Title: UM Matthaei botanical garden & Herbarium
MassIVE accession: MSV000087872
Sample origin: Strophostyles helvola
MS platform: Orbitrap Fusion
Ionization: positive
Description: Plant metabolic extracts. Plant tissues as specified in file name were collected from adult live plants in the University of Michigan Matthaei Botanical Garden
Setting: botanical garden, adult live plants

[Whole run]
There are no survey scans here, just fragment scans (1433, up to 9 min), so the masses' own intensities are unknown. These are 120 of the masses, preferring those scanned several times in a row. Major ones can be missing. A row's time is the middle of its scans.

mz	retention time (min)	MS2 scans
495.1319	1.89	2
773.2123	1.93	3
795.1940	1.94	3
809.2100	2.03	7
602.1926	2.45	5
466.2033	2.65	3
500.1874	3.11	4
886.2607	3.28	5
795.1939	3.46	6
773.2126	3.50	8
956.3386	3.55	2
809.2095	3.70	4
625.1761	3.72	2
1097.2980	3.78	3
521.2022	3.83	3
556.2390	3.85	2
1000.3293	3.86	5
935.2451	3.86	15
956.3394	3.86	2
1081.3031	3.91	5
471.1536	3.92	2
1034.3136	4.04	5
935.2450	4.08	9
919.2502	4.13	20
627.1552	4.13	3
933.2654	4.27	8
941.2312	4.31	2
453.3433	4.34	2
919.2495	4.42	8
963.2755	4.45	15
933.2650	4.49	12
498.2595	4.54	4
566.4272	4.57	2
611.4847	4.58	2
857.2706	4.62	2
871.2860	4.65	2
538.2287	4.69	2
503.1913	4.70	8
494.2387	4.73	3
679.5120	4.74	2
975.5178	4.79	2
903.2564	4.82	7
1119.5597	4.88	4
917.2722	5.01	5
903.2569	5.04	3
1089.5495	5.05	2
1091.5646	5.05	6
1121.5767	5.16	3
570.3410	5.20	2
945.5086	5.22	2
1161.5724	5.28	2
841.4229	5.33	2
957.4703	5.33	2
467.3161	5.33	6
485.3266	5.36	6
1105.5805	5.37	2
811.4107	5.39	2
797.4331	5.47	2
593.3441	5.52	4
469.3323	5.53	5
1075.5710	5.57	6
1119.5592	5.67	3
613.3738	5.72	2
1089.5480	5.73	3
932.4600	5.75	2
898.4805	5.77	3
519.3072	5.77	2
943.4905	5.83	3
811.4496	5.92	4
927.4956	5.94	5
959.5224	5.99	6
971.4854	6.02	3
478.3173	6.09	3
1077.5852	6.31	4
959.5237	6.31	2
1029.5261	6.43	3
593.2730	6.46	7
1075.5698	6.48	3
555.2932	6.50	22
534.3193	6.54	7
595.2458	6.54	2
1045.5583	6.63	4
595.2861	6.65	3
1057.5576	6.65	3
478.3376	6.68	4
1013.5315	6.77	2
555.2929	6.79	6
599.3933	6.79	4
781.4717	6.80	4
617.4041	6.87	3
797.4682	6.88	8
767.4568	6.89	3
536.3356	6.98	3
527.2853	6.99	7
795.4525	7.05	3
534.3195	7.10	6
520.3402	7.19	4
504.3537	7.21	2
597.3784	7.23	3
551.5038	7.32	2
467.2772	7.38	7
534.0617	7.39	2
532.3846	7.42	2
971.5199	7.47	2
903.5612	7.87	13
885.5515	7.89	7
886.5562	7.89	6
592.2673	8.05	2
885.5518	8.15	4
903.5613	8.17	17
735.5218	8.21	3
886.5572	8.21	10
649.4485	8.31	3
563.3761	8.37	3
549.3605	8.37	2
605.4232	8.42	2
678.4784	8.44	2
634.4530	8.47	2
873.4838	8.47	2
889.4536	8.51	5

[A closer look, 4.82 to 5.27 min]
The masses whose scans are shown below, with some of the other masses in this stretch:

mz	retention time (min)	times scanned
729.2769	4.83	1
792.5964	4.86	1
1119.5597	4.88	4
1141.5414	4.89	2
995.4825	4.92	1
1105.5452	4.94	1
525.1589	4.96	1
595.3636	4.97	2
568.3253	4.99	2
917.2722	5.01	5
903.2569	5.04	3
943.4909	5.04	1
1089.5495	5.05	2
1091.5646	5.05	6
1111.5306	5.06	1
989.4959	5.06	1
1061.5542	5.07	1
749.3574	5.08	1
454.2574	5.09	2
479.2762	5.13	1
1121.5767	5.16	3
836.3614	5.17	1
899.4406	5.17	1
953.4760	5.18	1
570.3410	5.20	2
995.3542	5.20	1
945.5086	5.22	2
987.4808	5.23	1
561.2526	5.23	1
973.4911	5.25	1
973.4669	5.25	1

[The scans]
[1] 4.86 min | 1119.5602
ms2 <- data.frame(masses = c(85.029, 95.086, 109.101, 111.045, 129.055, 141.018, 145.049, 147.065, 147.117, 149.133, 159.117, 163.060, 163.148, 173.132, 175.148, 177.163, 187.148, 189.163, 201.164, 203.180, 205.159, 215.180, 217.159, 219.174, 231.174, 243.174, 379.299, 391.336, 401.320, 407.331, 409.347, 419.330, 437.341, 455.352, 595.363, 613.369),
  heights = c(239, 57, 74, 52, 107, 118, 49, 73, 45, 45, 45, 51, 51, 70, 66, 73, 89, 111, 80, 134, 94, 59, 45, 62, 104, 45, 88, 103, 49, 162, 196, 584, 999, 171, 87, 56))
[M+H]+ of C54H86O24; a weak lead is Lablaboside B, CC1OC(OC2C(OC3C(OC4CCC5(C)C(CCC6(C)C5CC=C5C7CC(C)(C)CCC7(C(=O)OC7OC(CO)C(O)C(O)C7O)CCC56C)C4(C)CO)OC(C(=O)O)C(O)C3O)OC(CO)C(O)C2O)C(O)C(O)C1O or something close to it. Estimated probability 0.52.

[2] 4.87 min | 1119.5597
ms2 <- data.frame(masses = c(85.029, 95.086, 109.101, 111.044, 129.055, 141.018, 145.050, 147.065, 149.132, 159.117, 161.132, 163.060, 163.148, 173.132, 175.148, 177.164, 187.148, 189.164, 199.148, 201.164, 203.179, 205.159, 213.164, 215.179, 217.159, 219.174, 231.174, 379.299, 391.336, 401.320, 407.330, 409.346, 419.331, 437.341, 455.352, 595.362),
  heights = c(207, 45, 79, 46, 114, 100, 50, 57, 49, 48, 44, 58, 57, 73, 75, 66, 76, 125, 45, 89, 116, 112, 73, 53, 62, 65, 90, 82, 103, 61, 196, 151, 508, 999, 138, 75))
[M+H]+ of C54H86O24; a weak lead is Lablaboside B, CC1OC(OC2C(OC3C(OC4CCC5(C)C(CCC6(C)C5CC=C5C7CC(C)(C)CCC7(C(=O)OC7OC(CO)C(O)C(O)C7O)CCC56C)C4(C)CO)OC(C(=O)O)C(O)C3O)OC(CO)C(O)C2O)C(O)C(O)C1O or something close to it. Estimated probability 0.52. Class: Prenol lipids.

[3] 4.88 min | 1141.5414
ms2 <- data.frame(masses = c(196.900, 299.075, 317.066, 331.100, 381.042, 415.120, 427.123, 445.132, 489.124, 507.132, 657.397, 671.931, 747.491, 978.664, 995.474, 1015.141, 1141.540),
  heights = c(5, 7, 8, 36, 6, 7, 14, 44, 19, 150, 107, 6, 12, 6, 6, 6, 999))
Comes out with scan 1, and the two masses fit one molecule, C54H86O24, as [M+H]+ there and [M+Na]+ here. That would make the ion C54H86NaO24+.
Ranked candidates for C54H86O24 [M+Na]+: CC1OC(OC2C(OC3C(OC4CCC5(C)C(CCC6(C)C5CC=C5C7CC(C)(COC8OC(CO)C(O)C(O)C8O)CC(=O)C7(C)CCC56C)C4(C)CO)OC(C(=O)O)C(O)C3O)OC(CO)C(O)C2O)C(O)C(O)C1O, p=0.29; Lablaboside B, CC1OC(OC2C(OC3C(OC4CCC5(C)C(CCC6(C)C5CC=C5C7CC(C)(C)CCC7(C(=O)OC7OC(CO)C(O)C(O)C7O)CCC56C)C4(C)CO)OC(C(=O)O)C(O)C3O)OC(CO)C(O)C2O)C(O)C(O)C1O, p=0.12; CC1OC(OC2C(O)C(C(=O)O)OC(OC3CCC4(C)C(CCC5(C)C4CC=C4C6CC(C)(C)CCC6(C(=O)OC6OC(CO)C(O)C(O)C6O)C(O)CC45C)C3(C)C)C2OC2OC(CO)C(O)C(O)C2O)C(O)C(O)C1O, p=0.04; something else, p=0.55

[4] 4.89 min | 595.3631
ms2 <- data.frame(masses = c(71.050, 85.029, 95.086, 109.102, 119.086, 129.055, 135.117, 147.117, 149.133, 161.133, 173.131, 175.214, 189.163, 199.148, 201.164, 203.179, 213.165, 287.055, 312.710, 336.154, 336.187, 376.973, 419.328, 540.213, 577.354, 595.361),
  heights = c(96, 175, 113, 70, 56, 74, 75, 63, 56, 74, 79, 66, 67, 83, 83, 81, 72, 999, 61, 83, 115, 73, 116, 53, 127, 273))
Losses from the precursor: H2O to 577.354. Tentative composition C36H51O7+. Estimated probability 0.59.

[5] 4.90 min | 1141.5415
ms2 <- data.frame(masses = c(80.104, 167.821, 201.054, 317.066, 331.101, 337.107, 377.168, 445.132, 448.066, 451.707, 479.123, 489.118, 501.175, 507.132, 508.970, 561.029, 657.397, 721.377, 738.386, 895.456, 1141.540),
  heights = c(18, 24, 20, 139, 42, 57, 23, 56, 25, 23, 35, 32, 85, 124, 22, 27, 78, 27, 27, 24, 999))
Comes out with scan 1, and the two masses fit one molecule, C54H86O24, as [M+H]+ there and [M+Na]+ here. That would make the ion C54H86NaO24+.
Ranked candidates for C54H86O24 [M+Na]+: Lablaboside B, CC1OC(OC2C(OC3C(OC4CCC5(C)C(CCC6(C)C5CC=C5C7CC(C)(C)CCC7(C(=O)OC7OC(CO)C(O)C(O)C7O)CCC56C)C4(C)CO)OC(C(=O)O)C(O)C3O)OC(CO)C(O)C2O)C(O)C(O)C1O, p=0.11; CC1OC(OC2C(CO)OC(OCC3OC(OC(=O)C45CCC(C)(C)CC4C4=CCC6C7(C)CCC(OC8OC(C(=O)O)C(O)C(O)C8O)C(C)(CO)C7CCC6(C)C4(C)CC5)C(O)C(O)C3O)C(O)C2O)C(O)C(O)C1O, p=0.05; Sandrosaponin IX, CC1(C)CCC2(C(=O)OC3OC(CO)C(O)C(O)C3O)CCC3(C)C(=CCC4C5(C)CCC(OC6OC(C(=O)O)C(O)C(O)C6OC6OC(CO)C(O)C(O)C6OC6OC(CO)C(O)C(O)C6O)C(C)(C)C5CCC43C)C2C1, p=0.03; something else, p=0.81

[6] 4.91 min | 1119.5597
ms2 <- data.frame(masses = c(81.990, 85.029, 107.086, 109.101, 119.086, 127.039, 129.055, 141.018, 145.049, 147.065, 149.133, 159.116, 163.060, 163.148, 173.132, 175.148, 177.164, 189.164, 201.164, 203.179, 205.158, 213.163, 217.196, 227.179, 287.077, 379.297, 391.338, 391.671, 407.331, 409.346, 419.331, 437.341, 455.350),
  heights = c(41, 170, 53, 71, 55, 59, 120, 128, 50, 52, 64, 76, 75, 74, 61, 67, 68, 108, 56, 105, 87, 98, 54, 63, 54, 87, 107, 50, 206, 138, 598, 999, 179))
[M+H]+ of C54H86O24; a weak lead is Lablaboside B, CC1OC(OC2C(OC3C(OC4CCC5(C)C(CCC6(C)C5CC=C5C7CC(C)(C)CCC7(C(=O)OC7OC(CO)C(O)C(O)C7O)CCC56C)C4(C)CO)OC(C(=O)O)C(O)C3O)OC(CO)C(O)C2O)C(O)C(O)C1O or something close to it. Estimated probability 0.52. Class: Prenol lipids.

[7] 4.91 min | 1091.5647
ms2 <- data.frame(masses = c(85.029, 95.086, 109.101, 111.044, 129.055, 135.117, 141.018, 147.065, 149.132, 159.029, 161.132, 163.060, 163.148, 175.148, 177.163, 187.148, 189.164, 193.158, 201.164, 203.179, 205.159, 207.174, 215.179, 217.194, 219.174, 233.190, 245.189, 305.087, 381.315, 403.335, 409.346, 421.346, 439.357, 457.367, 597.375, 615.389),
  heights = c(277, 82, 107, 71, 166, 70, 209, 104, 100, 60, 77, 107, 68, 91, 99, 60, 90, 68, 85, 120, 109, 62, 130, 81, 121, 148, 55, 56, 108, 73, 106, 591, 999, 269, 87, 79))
Ion C53H87O23+, likely [M+H]+ of C53H86O23; structure open. Estimated probability 0.99.
Ranked candidates for C53H86O23 [M+H]+: Kudzusaponin SA3, CC1OC(OC2C(OC3C(OC4CCC5(C)C(CCC6(C)C5CC=C5C7CC(C)(C)C(O)C(OC8OCC(O)C(O)C8O)C7(C)CCC56C)C4(C)CO)OC(C(=O)O)C(O)C3O)OC(CO)C(O)C2O)C(O)C(O)C1O, p=0.15; CC1OC(OC2C(OC3C(OC4CCC5(C)C(CCC6(C)C5CC=C5C7CC(C)(C)C(OC8OCC(O)C(O)C8O)C(O)C7(C)CCC56C)C4(C)CO)OC(C(=O)O)C(O)C3O)OC(CO)C(O)C2O)C(O)C(O)C1O, p=0.03; something else, p=0.82

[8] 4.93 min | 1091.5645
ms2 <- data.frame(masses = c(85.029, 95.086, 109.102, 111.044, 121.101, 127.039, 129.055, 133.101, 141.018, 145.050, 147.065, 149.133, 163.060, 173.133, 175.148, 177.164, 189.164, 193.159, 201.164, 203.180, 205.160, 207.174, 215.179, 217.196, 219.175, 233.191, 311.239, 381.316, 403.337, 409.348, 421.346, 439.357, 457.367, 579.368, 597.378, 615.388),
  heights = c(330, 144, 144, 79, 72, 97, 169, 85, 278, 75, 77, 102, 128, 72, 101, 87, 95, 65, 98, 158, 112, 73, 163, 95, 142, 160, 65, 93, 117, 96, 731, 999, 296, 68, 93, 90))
Ion C53H87O23+, likely [M+H]+ of C53H86O23; structure open. Estimated probability 0.98.
Ranked candidates for C53H86O23 [M+H]+: Kudzusaponin SA3, CC1OC(OC2C(OC3C(OC4CCC5(C)C(CCC6(C)C5CC=C5C7CC(C)(C)C(O)C(OC8OCC(O)C(O)C8O)C7(C)CCC56C)C4(C)CO)OC(C(=O)O)C(O)C3O)OC(CO)C(O)C2O)C(O)C(O)C1O, p=0.15; CC1OC(OC2C(OC3C(OC4CCC5(C)C(CCC6(C)C5CC=C5C7CC(C)(C)C(OC8OCC(O)C(O)C8O)C(O)C7(C)CCC56C)C4(C)CO)OC(C(=O)O)C(O)C3O)OC(CO)C(O)C2O)C(O)C(O)C1O, p=0.03; something else, p=0.82

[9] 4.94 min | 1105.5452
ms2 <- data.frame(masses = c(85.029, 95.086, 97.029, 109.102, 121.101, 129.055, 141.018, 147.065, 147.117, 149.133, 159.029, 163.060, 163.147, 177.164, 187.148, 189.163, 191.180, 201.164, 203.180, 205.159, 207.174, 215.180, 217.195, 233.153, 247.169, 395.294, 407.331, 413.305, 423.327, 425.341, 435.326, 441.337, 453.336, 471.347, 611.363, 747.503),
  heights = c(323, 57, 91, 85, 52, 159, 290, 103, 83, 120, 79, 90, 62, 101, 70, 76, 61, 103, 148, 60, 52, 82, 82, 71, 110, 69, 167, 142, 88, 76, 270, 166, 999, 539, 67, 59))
[M+H]+ of C53H84O24; a weak lead is CC1OC(OC2C(OC3C(OC4CCC5(C)C(CCC6(C)C5CC=C5C7CC(C)(C(=O)OC8OC(CO)C(O)C(O)C8O)CC(O)C7(C)CCC56C)C4(C)CO)OC(C(=O)O)C(O)C3O)OCC(O)C2O)C(O)C(O)C1O or something close to it. Estimated probability 0.52.

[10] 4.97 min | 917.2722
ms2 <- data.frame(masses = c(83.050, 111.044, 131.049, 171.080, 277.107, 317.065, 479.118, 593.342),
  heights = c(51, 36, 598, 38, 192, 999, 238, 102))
The ion is C43H49O22+. Estimated probability 0.97.

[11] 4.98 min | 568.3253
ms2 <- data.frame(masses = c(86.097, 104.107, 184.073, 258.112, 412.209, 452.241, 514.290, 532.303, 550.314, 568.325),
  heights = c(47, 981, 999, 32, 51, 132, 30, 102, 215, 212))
Tentatively the lipid PC 18:1;O2 (C26H50NO10P, [M+H]+). Estimated probability 0.81.

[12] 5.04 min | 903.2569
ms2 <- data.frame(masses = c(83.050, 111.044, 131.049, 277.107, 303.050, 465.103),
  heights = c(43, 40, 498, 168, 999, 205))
The ion is C42H47O22+. Estimated probability 0.95. Class: Flavonoids.

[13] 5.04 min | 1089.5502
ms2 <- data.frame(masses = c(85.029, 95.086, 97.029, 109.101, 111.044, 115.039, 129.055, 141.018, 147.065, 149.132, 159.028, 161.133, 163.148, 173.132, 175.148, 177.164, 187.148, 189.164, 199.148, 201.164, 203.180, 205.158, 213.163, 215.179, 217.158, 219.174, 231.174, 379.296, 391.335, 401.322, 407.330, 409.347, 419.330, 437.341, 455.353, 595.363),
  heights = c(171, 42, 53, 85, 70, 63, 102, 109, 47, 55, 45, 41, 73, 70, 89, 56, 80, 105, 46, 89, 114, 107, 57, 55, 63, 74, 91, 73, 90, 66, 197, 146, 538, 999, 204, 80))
Ion C53H85O23+, likely [M+H]+ of C53H84O23; structure open. Estimated probability 0.81.

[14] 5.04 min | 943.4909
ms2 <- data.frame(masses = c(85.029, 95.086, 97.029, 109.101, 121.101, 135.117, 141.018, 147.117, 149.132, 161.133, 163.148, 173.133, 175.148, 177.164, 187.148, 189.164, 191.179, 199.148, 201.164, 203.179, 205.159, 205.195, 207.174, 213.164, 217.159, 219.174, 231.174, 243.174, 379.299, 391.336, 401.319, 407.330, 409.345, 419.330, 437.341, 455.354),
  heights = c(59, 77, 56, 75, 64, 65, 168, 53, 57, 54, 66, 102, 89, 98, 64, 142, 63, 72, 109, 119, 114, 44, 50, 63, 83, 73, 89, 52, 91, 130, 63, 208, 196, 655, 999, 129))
Tentative composition C47H75O19+. Estimated probability 0.81. Class: Prenol lipids.
Ranked candidates for C47H74O19 [M+H]+: CC1CCC2(C(=O)OC3OC(CO)C(O)C(O)C3O)CCC3(C)C(=CCC4C5(C)CCC(OC6OC(C(=O)O)C(O)C(O)C6OC6OCC(O)C(O)C6O)C(C)(C)C5CCC43C)C2C1(C)O, p=0.13; CC1(C(=O)OC2OC(CO)C(O)C(O)C2O)CCC2(C)CCC3(C)C(=CCC4C5(C)CCC(OC6OC(C(=O)O)C(O)C(O)C6OC6OCC(O)C(O)C6O)C(C)(CO)C5CCC43C)C2C1, p=0.04; something else, p=0.83

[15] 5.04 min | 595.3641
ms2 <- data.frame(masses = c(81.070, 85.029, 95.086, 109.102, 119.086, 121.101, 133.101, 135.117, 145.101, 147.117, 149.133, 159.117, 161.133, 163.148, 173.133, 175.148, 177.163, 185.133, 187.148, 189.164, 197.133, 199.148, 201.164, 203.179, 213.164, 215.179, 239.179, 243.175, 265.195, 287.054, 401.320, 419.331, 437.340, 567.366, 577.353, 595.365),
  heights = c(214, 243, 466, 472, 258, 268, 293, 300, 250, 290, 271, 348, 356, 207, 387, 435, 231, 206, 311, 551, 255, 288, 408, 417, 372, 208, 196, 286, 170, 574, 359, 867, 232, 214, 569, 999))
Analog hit: a known compound | CC(=O)OCC1(C)C(OC(C)=O)CCC2(C)CC3CCC4C(=CC(=O)C5C(C)(C)C(OC(C)=O)CCC45C)CC3(C)CC21 | [M+H]+ | delta -4.0313 | -H4. So [M+H]+ of C36H50O7. Treat the relationship as a lead only.

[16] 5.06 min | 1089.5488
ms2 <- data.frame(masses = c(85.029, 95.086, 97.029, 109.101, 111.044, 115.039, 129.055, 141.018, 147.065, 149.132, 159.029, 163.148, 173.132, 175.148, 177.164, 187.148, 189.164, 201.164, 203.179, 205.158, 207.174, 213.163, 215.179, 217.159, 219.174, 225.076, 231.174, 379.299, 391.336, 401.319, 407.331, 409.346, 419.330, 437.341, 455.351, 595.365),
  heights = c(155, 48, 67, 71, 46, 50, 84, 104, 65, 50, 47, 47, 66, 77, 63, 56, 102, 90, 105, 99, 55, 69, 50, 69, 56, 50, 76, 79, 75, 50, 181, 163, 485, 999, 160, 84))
Ion C53H85O23+, likely [M+H]+ of C53H84O23; structure open. Estimated probability 0.81. Class: Prenol lipids.

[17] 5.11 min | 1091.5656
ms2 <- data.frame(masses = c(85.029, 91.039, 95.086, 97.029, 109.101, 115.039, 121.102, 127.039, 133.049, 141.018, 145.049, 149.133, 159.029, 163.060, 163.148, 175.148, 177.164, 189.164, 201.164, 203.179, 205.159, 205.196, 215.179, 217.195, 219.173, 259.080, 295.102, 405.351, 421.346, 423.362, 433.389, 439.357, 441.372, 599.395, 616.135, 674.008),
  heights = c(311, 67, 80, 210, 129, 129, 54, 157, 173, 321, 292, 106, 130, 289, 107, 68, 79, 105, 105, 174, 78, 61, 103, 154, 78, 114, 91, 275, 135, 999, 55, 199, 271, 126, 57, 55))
[M+H]+ of C53H86O23; a weak lead is CC1(C)CCC2(C(=O)OC3OC(COC4OC(CO)C(O)C(O)C4O)C(O)C(O)C3O)CCC3(C)C(=CCC4C5(C)CCC(OC6OC(CO)C(O)C(OC7OCC(O)C(O)C7O)C6O)C(C)(CO)C5CCC43C)C2C1 or something close to it. Estimated probability 0.52. Class: Prenol lipids. A better scan would help confirm this.

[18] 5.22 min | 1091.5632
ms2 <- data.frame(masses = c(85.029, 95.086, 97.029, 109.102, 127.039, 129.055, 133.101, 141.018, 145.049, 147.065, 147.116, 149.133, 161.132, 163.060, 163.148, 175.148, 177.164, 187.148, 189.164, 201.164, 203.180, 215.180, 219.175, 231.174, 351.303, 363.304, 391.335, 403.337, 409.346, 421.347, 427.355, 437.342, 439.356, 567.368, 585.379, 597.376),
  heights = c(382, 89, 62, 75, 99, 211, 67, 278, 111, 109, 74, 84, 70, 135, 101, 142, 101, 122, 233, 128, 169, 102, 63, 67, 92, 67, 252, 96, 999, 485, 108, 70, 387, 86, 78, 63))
Ion C53H87O23+, likely [M+H]+ of C53H86O23; structure open. Estimated probability 0.93.
Ranked candidates for C53H86O23 [M+H]+: Kudzusaponin SA3, CC1OC(OC2C(OC3C(OC4CCC5(C)C(CCC6(C)C5CC=C5C7CC(C)(C)C(O)C(OC8OCC(O)C(O)C8O)C7(C)CCC56C)C4(C)CO)OC(C(=O)O)C(O)C3O)OC(CO)C(O)C2O)C(O)C(O)C1O, p=0.15; CC1OC(OC2C(OC3C(OC4CCC5(C)C(CCC6(C)C5CC=C5C7CC(C)(C)C(OC8OCC(O)C(O)C8O)C(O)C7(C)CCC56C)C4(C)CO)OC(C(=O)O)C(O)C3O)OC(CO)C(O)C2O)C(O)C(O)C1O, p=0.03; something else, p=0.82

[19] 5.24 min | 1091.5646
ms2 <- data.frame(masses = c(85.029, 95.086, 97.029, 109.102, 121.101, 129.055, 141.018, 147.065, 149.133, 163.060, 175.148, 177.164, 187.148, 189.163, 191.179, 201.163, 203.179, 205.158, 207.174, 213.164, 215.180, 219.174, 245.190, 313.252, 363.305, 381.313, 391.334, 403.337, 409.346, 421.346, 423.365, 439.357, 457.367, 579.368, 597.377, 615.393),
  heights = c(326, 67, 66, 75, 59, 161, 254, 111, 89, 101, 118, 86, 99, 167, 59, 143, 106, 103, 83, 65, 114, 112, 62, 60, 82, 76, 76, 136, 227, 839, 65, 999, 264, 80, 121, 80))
Ion C53H87O23+, likely [M+H]+ of C53H86O23; structure open. Estimated probability 0.97.
Ranked candidates for C53H86O23 [M+H]+: Kudzusaponin SA3, CC1OC(OC2C(OC3C(OC4CCC5(C)C(CCC6(C)C5CC=C5C7CC(C)(C)C(O)C(OC8OCC(O)C(O)C8O)C7(C)CCC56C)C4(C)CO)OC(C(=O)O)C(O)C3O)OC(CO)C(O)C2O)C(O)C(O)C1O, p=0.15; CC1OC(OC2C(OC3C(OC4CCC5(C)C(CCC6(C)C5CC=C5C7CC(C)(C)C(OC8OCC(O)C(O)C8O)C(O)C7(C)CCC56C)C4(C)CO)OC(C(=O)O)C(O)C3O)OC(CO)C(O)C2O)C(O)C(O)C1O, p=0.03; something else, p=0.82

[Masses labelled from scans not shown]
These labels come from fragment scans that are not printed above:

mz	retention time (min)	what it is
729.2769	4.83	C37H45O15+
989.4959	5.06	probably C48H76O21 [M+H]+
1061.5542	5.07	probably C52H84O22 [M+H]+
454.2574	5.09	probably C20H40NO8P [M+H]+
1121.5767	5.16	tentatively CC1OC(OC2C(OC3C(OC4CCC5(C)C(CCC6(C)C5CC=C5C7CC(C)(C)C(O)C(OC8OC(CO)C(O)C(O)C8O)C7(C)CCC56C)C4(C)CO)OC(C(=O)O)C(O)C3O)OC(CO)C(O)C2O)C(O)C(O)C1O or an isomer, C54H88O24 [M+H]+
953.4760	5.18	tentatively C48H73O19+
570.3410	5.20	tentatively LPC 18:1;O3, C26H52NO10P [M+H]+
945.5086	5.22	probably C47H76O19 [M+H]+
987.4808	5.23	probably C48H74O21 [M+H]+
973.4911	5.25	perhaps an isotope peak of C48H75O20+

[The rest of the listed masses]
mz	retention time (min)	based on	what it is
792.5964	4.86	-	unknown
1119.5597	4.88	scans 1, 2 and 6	tentatively Lablaboside B or an isomer, C54H86O24 [M+H]+
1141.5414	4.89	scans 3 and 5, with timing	probably [M+Na]+ of the molecule that gives 1119.5597 (tentatively Lablaboside B or an isomer)
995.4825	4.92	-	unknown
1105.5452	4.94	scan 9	tentatively CC1OC(OC2C(OC3C(OC4CCC5(C)C(CCC6(C)C5CC=C5C7CC(C)(C(=O)OC8OC(CO)C(O)C(O)C8O)CC(O)C7(C)CCC56C)C4(C)CO)OC(C(=O)O)C(O)C3O)OCC(O)C2O)C(O)C(O)C1O or an isomer, C53H84O24 [M+H]+
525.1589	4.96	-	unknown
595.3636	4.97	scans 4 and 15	probably C36H50O7 [M+H]+
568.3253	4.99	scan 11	tentatively PC 18:1;O2, C26H50NO10P [M+H]+
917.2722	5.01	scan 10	C43H49O22+
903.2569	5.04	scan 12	C42H47O22+
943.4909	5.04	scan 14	tentatively C47H75O19+
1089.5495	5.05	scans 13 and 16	probably C53H84O23 [M+H]+
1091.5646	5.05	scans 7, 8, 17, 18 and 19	tentatively CC1(C)CCC2(C(=O)OC3OC(COC4OC(CO)C(O)C(O)C4O)C(O)C(O)C3O)CCC3(C)C(=CCC4C5(C)CCC(OC6OC(CO)C(O)C(OC7OCC(O)C(O)C7O)C6O)C(C)(CO)C5CCC43C)C2C1 or an isomer, C53H86O23 [M+H]+
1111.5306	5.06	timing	probably [M+Na]+ of the molecule that gives 1089.5495 (C53H84O23)
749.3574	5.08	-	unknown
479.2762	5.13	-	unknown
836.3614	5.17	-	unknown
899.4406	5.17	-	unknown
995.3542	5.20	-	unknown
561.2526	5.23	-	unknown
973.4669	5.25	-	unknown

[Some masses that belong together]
- At 4.88 min, 2 masses probably come from one molecule, tentatively Lablaboside B or an isomer (C54H86O24): 1119.5597 [M+H]+ and 1141.5414 [M+Na]+.
- At 5.05 min, 2 masses probably come from one molecule, C53H84O23: 1089.5495 [M+H]+ and 1111.5306 [M+Na]+.